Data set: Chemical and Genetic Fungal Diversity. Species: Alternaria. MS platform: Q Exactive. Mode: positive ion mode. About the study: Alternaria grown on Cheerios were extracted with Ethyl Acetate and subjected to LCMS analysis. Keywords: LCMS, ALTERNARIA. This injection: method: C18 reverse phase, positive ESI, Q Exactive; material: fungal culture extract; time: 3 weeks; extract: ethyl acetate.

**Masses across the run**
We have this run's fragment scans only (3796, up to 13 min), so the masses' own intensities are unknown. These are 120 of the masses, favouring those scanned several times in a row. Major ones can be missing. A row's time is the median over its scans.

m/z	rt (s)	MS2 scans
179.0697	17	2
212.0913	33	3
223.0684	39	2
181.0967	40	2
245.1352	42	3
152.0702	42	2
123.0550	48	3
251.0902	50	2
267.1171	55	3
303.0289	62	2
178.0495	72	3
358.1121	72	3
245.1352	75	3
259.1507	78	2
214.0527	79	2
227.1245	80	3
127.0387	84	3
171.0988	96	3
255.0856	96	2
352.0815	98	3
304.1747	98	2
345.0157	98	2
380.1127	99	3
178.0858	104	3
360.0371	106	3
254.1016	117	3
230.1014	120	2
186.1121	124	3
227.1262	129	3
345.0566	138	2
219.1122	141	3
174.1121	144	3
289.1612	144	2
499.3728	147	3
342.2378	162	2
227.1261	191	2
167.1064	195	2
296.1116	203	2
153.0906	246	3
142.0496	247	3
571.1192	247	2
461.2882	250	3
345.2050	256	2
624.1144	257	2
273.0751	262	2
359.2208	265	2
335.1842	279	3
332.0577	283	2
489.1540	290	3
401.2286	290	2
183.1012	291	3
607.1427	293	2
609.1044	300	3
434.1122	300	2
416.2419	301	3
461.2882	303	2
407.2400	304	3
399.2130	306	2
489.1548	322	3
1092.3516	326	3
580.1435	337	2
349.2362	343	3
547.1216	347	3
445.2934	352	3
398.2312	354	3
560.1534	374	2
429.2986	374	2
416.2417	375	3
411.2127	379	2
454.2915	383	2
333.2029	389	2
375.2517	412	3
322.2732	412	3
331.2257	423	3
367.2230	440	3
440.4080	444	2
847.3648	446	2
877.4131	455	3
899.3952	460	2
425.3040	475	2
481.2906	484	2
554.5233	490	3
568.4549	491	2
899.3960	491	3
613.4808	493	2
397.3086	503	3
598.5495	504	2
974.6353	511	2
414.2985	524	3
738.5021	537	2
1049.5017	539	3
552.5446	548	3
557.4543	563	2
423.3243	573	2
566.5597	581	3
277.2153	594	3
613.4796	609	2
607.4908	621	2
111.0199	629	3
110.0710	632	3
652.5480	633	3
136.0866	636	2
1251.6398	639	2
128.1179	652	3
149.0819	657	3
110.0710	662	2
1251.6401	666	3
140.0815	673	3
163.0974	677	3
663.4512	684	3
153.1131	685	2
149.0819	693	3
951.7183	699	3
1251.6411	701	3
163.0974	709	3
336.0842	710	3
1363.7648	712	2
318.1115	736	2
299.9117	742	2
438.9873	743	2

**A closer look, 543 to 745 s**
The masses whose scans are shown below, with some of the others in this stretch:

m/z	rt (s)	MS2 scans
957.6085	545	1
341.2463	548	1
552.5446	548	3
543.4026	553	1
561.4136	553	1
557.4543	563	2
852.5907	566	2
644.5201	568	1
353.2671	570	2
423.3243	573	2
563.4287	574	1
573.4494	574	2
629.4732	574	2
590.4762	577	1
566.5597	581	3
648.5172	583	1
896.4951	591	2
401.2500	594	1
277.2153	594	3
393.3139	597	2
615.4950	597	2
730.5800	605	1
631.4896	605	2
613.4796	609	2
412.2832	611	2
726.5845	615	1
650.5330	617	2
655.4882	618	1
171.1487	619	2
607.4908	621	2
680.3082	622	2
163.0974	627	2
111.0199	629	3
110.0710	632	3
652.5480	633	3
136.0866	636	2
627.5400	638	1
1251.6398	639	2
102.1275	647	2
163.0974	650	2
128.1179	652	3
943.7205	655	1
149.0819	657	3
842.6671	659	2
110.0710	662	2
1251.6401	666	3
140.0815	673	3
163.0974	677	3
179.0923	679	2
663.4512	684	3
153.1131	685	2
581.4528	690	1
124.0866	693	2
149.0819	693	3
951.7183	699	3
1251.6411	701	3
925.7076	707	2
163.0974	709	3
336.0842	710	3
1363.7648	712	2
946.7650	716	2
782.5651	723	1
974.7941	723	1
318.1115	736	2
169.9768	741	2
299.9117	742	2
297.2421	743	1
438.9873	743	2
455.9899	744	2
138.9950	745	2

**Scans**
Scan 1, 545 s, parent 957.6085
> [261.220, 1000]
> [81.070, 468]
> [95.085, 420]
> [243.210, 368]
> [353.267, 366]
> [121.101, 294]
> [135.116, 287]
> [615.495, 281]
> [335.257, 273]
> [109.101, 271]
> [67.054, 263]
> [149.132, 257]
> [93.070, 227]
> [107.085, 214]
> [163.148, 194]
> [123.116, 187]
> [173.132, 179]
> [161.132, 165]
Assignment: By mass alone: 135.116 C10H15+, 121.101 C9H13+, 109.101 C8H13+, 95.085 C7H11+, 81.070 C6H9+.

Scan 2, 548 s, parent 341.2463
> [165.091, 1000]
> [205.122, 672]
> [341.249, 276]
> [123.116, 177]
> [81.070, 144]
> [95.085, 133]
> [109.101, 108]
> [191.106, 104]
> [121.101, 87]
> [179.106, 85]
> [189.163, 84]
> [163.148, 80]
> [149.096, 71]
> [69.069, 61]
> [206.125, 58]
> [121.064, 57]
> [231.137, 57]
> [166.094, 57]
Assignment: The ion is C23H33O2+. (p = 0.98)

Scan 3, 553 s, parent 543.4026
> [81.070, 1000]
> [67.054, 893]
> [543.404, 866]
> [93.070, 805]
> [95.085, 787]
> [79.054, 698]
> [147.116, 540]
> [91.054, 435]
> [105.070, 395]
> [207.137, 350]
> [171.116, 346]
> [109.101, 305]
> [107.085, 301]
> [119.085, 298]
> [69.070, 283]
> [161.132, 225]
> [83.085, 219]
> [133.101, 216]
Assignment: The ion is C34H55O5+. (p = 0.93)

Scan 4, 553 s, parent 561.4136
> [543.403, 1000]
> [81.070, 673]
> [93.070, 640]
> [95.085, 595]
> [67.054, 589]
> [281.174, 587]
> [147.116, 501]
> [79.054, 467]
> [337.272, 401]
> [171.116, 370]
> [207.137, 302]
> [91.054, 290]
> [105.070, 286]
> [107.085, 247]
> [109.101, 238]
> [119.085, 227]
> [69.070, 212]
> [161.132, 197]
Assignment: Assigned product ions: 543.403 C34H55O5+, 93.070 C7H9+, 81.070 C6H9+. The ion is C34H57O6+. (p = 0.98)

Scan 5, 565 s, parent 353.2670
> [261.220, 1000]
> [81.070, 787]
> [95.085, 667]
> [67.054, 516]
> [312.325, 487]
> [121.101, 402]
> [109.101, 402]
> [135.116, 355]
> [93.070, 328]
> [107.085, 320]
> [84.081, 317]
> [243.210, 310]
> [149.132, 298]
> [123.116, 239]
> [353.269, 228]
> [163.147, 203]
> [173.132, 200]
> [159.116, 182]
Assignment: MG 18:3, C21H36O4, [M+H]+ (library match). The chain is known only by its carbons and double bonds. Class: monoacylglycerol.

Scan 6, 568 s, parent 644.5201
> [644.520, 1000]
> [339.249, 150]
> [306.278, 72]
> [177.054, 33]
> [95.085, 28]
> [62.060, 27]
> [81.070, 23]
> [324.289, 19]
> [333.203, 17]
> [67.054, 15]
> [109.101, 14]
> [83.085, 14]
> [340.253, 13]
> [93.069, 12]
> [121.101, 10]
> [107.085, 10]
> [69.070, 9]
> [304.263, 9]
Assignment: The ion is C38H71NNaO5+. (p = 0.94) Likely class: Fatty Acyls. This ion alone may not settle the call.

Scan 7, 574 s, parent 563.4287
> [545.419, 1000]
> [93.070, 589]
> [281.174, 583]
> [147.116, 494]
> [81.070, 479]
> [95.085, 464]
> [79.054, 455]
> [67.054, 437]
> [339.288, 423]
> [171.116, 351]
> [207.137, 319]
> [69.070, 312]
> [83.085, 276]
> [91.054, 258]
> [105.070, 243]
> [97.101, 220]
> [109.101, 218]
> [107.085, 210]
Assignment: Peaks explained: 545.419 C34H57O5+, 93.070 C7H9+. Tentative composition C34H59O6+. (p = 0.81)

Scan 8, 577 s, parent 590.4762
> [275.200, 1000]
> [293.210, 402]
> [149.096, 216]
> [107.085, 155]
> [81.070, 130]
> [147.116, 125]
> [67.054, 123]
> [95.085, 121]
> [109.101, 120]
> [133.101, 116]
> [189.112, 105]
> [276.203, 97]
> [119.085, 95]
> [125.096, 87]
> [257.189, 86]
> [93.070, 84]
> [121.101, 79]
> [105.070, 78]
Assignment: Ion C36H64NO5+, likely [M+NH4]+ of C36H60O5; structure open. This ion alone may not settle the call. (p = 0.73)

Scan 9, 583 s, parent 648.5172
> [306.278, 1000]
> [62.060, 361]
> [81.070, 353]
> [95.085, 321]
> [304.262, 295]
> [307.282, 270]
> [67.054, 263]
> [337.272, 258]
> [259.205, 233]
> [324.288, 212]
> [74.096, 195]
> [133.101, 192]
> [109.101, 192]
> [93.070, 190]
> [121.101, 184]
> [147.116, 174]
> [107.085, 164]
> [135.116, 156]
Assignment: Assigned ions: 337.272 C21H37O3+, 306.278 C20H36NO+, 304.262 C20H34NO+, 95.085 C7H11+, 81.070 C6H9+, 67.054 C5H7+. Tentative composition C39H70NO6+. (p = 0.85)

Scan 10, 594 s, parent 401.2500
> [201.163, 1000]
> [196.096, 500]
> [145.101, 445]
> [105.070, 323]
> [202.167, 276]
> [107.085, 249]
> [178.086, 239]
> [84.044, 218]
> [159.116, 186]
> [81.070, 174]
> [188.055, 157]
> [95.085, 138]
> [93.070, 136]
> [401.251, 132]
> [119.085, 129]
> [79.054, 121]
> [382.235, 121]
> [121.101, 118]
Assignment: Tentative composition C24H34NO4+. What was isolated is the M+1 isotope of that ion. (p = 0.80)

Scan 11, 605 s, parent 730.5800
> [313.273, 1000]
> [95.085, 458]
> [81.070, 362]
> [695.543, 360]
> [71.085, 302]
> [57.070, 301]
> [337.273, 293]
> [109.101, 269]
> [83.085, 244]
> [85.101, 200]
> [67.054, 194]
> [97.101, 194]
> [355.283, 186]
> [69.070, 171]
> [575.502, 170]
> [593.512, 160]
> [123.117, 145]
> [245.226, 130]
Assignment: Tentative composition C41H80NO9+. (p = 0.57)

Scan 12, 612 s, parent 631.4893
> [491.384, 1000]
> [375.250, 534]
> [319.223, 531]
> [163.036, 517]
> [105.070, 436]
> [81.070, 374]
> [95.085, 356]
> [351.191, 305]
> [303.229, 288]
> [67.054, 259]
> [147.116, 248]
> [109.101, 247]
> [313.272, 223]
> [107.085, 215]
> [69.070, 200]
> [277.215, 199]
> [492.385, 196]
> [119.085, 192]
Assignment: The ion is C37H68NaO6+. (p = 0.96) Likely class: Glycerolipids.

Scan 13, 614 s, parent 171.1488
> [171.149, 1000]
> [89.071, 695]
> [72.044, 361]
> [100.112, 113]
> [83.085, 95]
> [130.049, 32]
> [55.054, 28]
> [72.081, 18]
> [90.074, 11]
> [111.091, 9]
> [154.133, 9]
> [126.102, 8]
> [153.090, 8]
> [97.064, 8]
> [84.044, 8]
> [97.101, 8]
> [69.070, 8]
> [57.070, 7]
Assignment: Assigned product ions: 100.112 C6H14N+, 89.071 C3H9N2O+, 83.085 C6H11+, 72.044 C3H6NO+, 55.054 C4H7+. Ion C9H19N2O+, likely [M+H]+ of C9H18N2O; structure open. (p = 0.89).
Chance of each structure for C9H18N2O [M+H]+: 3-Cyclohexyl-1,1-dimethylurea, CN(C)C(=O)NC1CCCCC1 0.28; something else 0.72

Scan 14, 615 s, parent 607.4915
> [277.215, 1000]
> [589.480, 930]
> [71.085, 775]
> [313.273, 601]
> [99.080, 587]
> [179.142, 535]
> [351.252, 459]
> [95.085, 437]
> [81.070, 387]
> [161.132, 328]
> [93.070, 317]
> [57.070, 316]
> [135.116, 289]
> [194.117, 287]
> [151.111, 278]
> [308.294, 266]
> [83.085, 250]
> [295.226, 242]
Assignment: Tentative composition C37H67O6+.

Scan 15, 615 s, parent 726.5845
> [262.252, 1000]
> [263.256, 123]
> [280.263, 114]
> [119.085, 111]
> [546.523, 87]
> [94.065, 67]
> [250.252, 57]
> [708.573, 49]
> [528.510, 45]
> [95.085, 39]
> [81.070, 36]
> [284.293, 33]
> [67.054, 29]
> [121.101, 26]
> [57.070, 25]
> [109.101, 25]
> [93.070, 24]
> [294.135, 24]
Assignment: Tentatively the lipid HexCer 36:2;O2 (C42H79NO8, [M+H]+). (p = 0.61)

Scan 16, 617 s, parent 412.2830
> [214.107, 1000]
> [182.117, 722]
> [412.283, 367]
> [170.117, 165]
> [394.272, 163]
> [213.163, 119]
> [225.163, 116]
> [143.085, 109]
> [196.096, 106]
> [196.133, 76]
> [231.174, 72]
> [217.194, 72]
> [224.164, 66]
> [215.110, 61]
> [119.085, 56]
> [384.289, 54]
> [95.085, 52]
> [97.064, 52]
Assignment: Assigned ions: 394.272 C26H36NO2+, 225.163 C17H21+, 213.163 C16H21+, 182.117 C10H16NO2+, 170.117 C9H16NO2+, 143.085 C11H11+. The ion is C26H38NO3+. (p = 0.99) Likely class: Prenol lipids.

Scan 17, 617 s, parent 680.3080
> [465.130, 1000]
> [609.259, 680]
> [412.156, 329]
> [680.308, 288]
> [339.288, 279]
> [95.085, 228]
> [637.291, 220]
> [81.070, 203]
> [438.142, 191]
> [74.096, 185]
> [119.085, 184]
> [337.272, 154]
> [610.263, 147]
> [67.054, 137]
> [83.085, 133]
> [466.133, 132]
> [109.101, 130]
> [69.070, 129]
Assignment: Tentative formulas, best first: C34H50NO11S+, score 0.14; C30H50NO16+, score 0.13. By mass alone: 119.085 C9H11+, 95.085 C7H11+, 81.070 C6H9+, 74.096 C4H12N+, 67.054 C5H7+.

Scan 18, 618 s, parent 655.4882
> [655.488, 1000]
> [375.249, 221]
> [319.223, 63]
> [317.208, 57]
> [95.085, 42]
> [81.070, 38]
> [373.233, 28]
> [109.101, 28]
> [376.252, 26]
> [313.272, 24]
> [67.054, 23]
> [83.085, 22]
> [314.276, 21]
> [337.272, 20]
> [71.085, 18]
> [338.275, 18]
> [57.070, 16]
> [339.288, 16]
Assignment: Ion C39H68NaO6+, likely [M+Na]+ of C39H68O6; structure open. A better scan would help confirm this. (p = 0.78)

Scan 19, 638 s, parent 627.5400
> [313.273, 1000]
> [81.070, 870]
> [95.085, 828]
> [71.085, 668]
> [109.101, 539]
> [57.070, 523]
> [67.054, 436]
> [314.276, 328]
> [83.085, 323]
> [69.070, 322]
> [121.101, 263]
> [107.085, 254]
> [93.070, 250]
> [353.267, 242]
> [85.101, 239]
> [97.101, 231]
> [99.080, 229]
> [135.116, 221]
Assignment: Tentative formulas, best first: C35H71N4O5+, score 0.35. By mass alone: 109.101 C8H13+, 95.085 C7H11+, 81.070 C6H9+, 71.085 C5H11+, 57.070 C4H9+.

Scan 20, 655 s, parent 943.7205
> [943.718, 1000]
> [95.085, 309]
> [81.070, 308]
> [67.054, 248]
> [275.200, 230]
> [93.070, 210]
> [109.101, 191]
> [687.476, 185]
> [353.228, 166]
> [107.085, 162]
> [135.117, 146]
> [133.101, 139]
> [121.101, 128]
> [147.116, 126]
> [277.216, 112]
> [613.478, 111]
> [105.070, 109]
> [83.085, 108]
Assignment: By mass alone: 109.101 C8H13+, 95.085 C7H11+, 93.070 C7H9+, 81.070 C6H9+, 67.054 C5H7+.

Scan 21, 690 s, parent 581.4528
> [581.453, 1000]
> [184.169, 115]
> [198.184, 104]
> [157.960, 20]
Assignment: Tentative composition C36H62NaO4+. A better scan would help confirm this.

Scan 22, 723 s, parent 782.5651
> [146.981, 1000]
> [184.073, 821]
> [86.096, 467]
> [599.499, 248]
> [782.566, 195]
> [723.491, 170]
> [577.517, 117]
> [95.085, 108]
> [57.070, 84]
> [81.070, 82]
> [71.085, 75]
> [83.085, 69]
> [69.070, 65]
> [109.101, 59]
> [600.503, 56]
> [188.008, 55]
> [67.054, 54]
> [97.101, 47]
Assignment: Ion C42H82NNaO8P+, likely [M+Na]+ of C42H82NO8P; structure open. (p = 0.73) Likely class: Glycerophospholipids.

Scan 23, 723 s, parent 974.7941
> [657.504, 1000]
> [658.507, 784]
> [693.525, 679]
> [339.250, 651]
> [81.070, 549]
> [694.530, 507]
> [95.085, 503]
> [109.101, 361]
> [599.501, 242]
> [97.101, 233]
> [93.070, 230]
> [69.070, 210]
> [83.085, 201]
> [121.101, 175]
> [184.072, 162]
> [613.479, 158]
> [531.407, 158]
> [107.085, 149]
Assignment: By mass alone: 109.101 C8H13+, 97.101 C7H13+, 95.085 C7H11+, 93.070 C7H9+, 81.070 C6H9+.

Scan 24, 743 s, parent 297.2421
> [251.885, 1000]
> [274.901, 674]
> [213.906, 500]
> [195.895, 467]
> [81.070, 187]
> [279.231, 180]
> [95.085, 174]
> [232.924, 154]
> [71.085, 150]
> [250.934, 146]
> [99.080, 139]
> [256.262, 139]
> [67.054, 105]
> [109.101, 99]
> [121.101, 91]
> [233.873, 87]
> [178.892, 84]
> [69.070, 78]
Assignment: The ion is C18H33O3+. Some main peaks are unassigned, so the spectrum may be mixed.

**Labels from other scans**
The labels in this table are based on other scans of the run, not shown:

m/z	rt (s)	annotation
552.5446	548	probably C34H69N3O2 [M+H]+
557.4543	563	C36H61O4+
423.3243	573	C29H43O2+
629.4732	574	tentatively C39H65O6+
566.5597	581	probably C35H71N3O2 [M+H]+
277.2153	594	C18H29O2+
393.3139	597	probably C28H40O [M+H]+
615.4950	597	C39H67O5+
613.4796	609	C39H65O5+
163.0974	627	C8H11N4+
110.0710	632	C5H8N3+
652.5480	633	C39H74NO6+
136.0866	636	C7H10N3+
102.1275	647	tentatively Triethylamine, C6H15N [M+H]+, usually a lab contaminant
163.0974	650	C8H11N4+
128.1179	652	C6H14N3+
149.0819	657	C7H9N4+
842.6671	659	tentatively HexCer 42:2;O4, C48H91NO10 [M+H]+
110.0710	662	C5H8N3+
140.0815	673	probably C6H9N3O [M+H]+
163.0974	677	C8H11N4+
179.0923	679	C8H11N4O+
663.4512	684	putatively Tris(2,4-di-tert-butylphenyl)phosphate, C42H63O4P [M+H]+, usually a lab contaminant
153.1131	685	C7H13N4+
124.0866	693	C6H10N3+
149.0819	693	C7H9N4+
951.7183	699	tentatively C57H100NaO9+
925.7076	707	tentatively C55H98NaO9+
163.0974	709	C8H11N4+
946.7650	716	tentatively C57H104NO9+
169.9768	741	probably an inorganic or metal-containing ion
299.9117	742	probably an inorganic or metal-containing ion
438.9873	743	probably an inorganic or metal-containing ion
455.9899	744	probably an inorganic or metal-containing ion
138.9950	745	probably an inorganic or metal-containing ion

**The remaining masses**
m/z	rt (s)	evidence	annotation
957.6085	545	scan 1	unknown
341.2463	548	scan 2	C23H33O2+
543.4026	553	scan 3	C34H55O5+
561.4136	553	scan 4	C34H57O6+
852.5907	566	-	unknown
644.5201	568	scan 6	probably C38H71NNaO5+
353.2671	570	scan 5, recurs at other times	putatively MG 18:3, C21H36O4 [M+H]+ (perhaps background, or a peak's tail)
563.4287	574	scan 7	tentatively C34H59O6+
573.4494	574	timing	probably [M+H]+ of the molecule that gives 590.4762 (C36H60O5)
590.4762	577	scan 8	probably C36H60O5 [M+NH4]+
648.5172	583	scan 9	tentatively C39H70NO6+
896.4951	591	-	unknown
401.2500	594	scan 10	perhaps an isotope peak of C24H34NO4+
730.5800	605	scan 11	tentatively C41H80NO9+
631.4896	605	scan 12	C37H68NaO6+
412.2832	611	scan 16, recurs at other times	C26H38NO3+ (perhaps background, or a peak's tail)
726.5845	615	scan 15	tentatively HexCer 36:2;O2, C42H79NO8 [M+H]+
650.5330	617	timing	probably [M+NH4]+ of the molecule that gives 655.4882 (C39H68O6)
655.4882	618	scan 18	probably C39H68O6 [M+Na]+
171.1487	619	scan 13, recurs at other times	probably C9H18N2O [M+H]+ (perhaps background, or a peak's tail)
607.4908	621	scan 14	tentatively C37H67O6+
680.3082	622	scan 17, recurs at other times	unknown (perhaps background, or a peak's tail)
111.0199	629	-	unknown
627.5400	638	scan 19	unknown
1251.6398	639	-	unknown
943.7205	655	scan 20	unknown
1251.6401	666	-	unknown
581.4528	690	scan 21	tentatively C36H62NaO4+
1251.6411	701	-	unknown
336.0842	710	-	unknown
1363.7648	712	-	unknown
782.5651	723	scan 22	probably C42H82NO8P [M+Na]+
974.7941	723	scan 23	unknown
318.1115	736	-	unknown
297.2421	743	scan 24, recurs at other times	probably C18H33O3+ (the spectrum may be mixed) (perhaps background, or a peak's tail)

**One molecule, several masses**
- At 577 s, 2 masses probably come from one molecule, C36H60O5: 590.4762 [M+NH4]+ and 573.4494 [M+H]+.
- At 618 s, 2 masses probably come from one molecule, C39H68O6: 655.4882 [M+Na]+ and 650.5330 [M+NH4]+.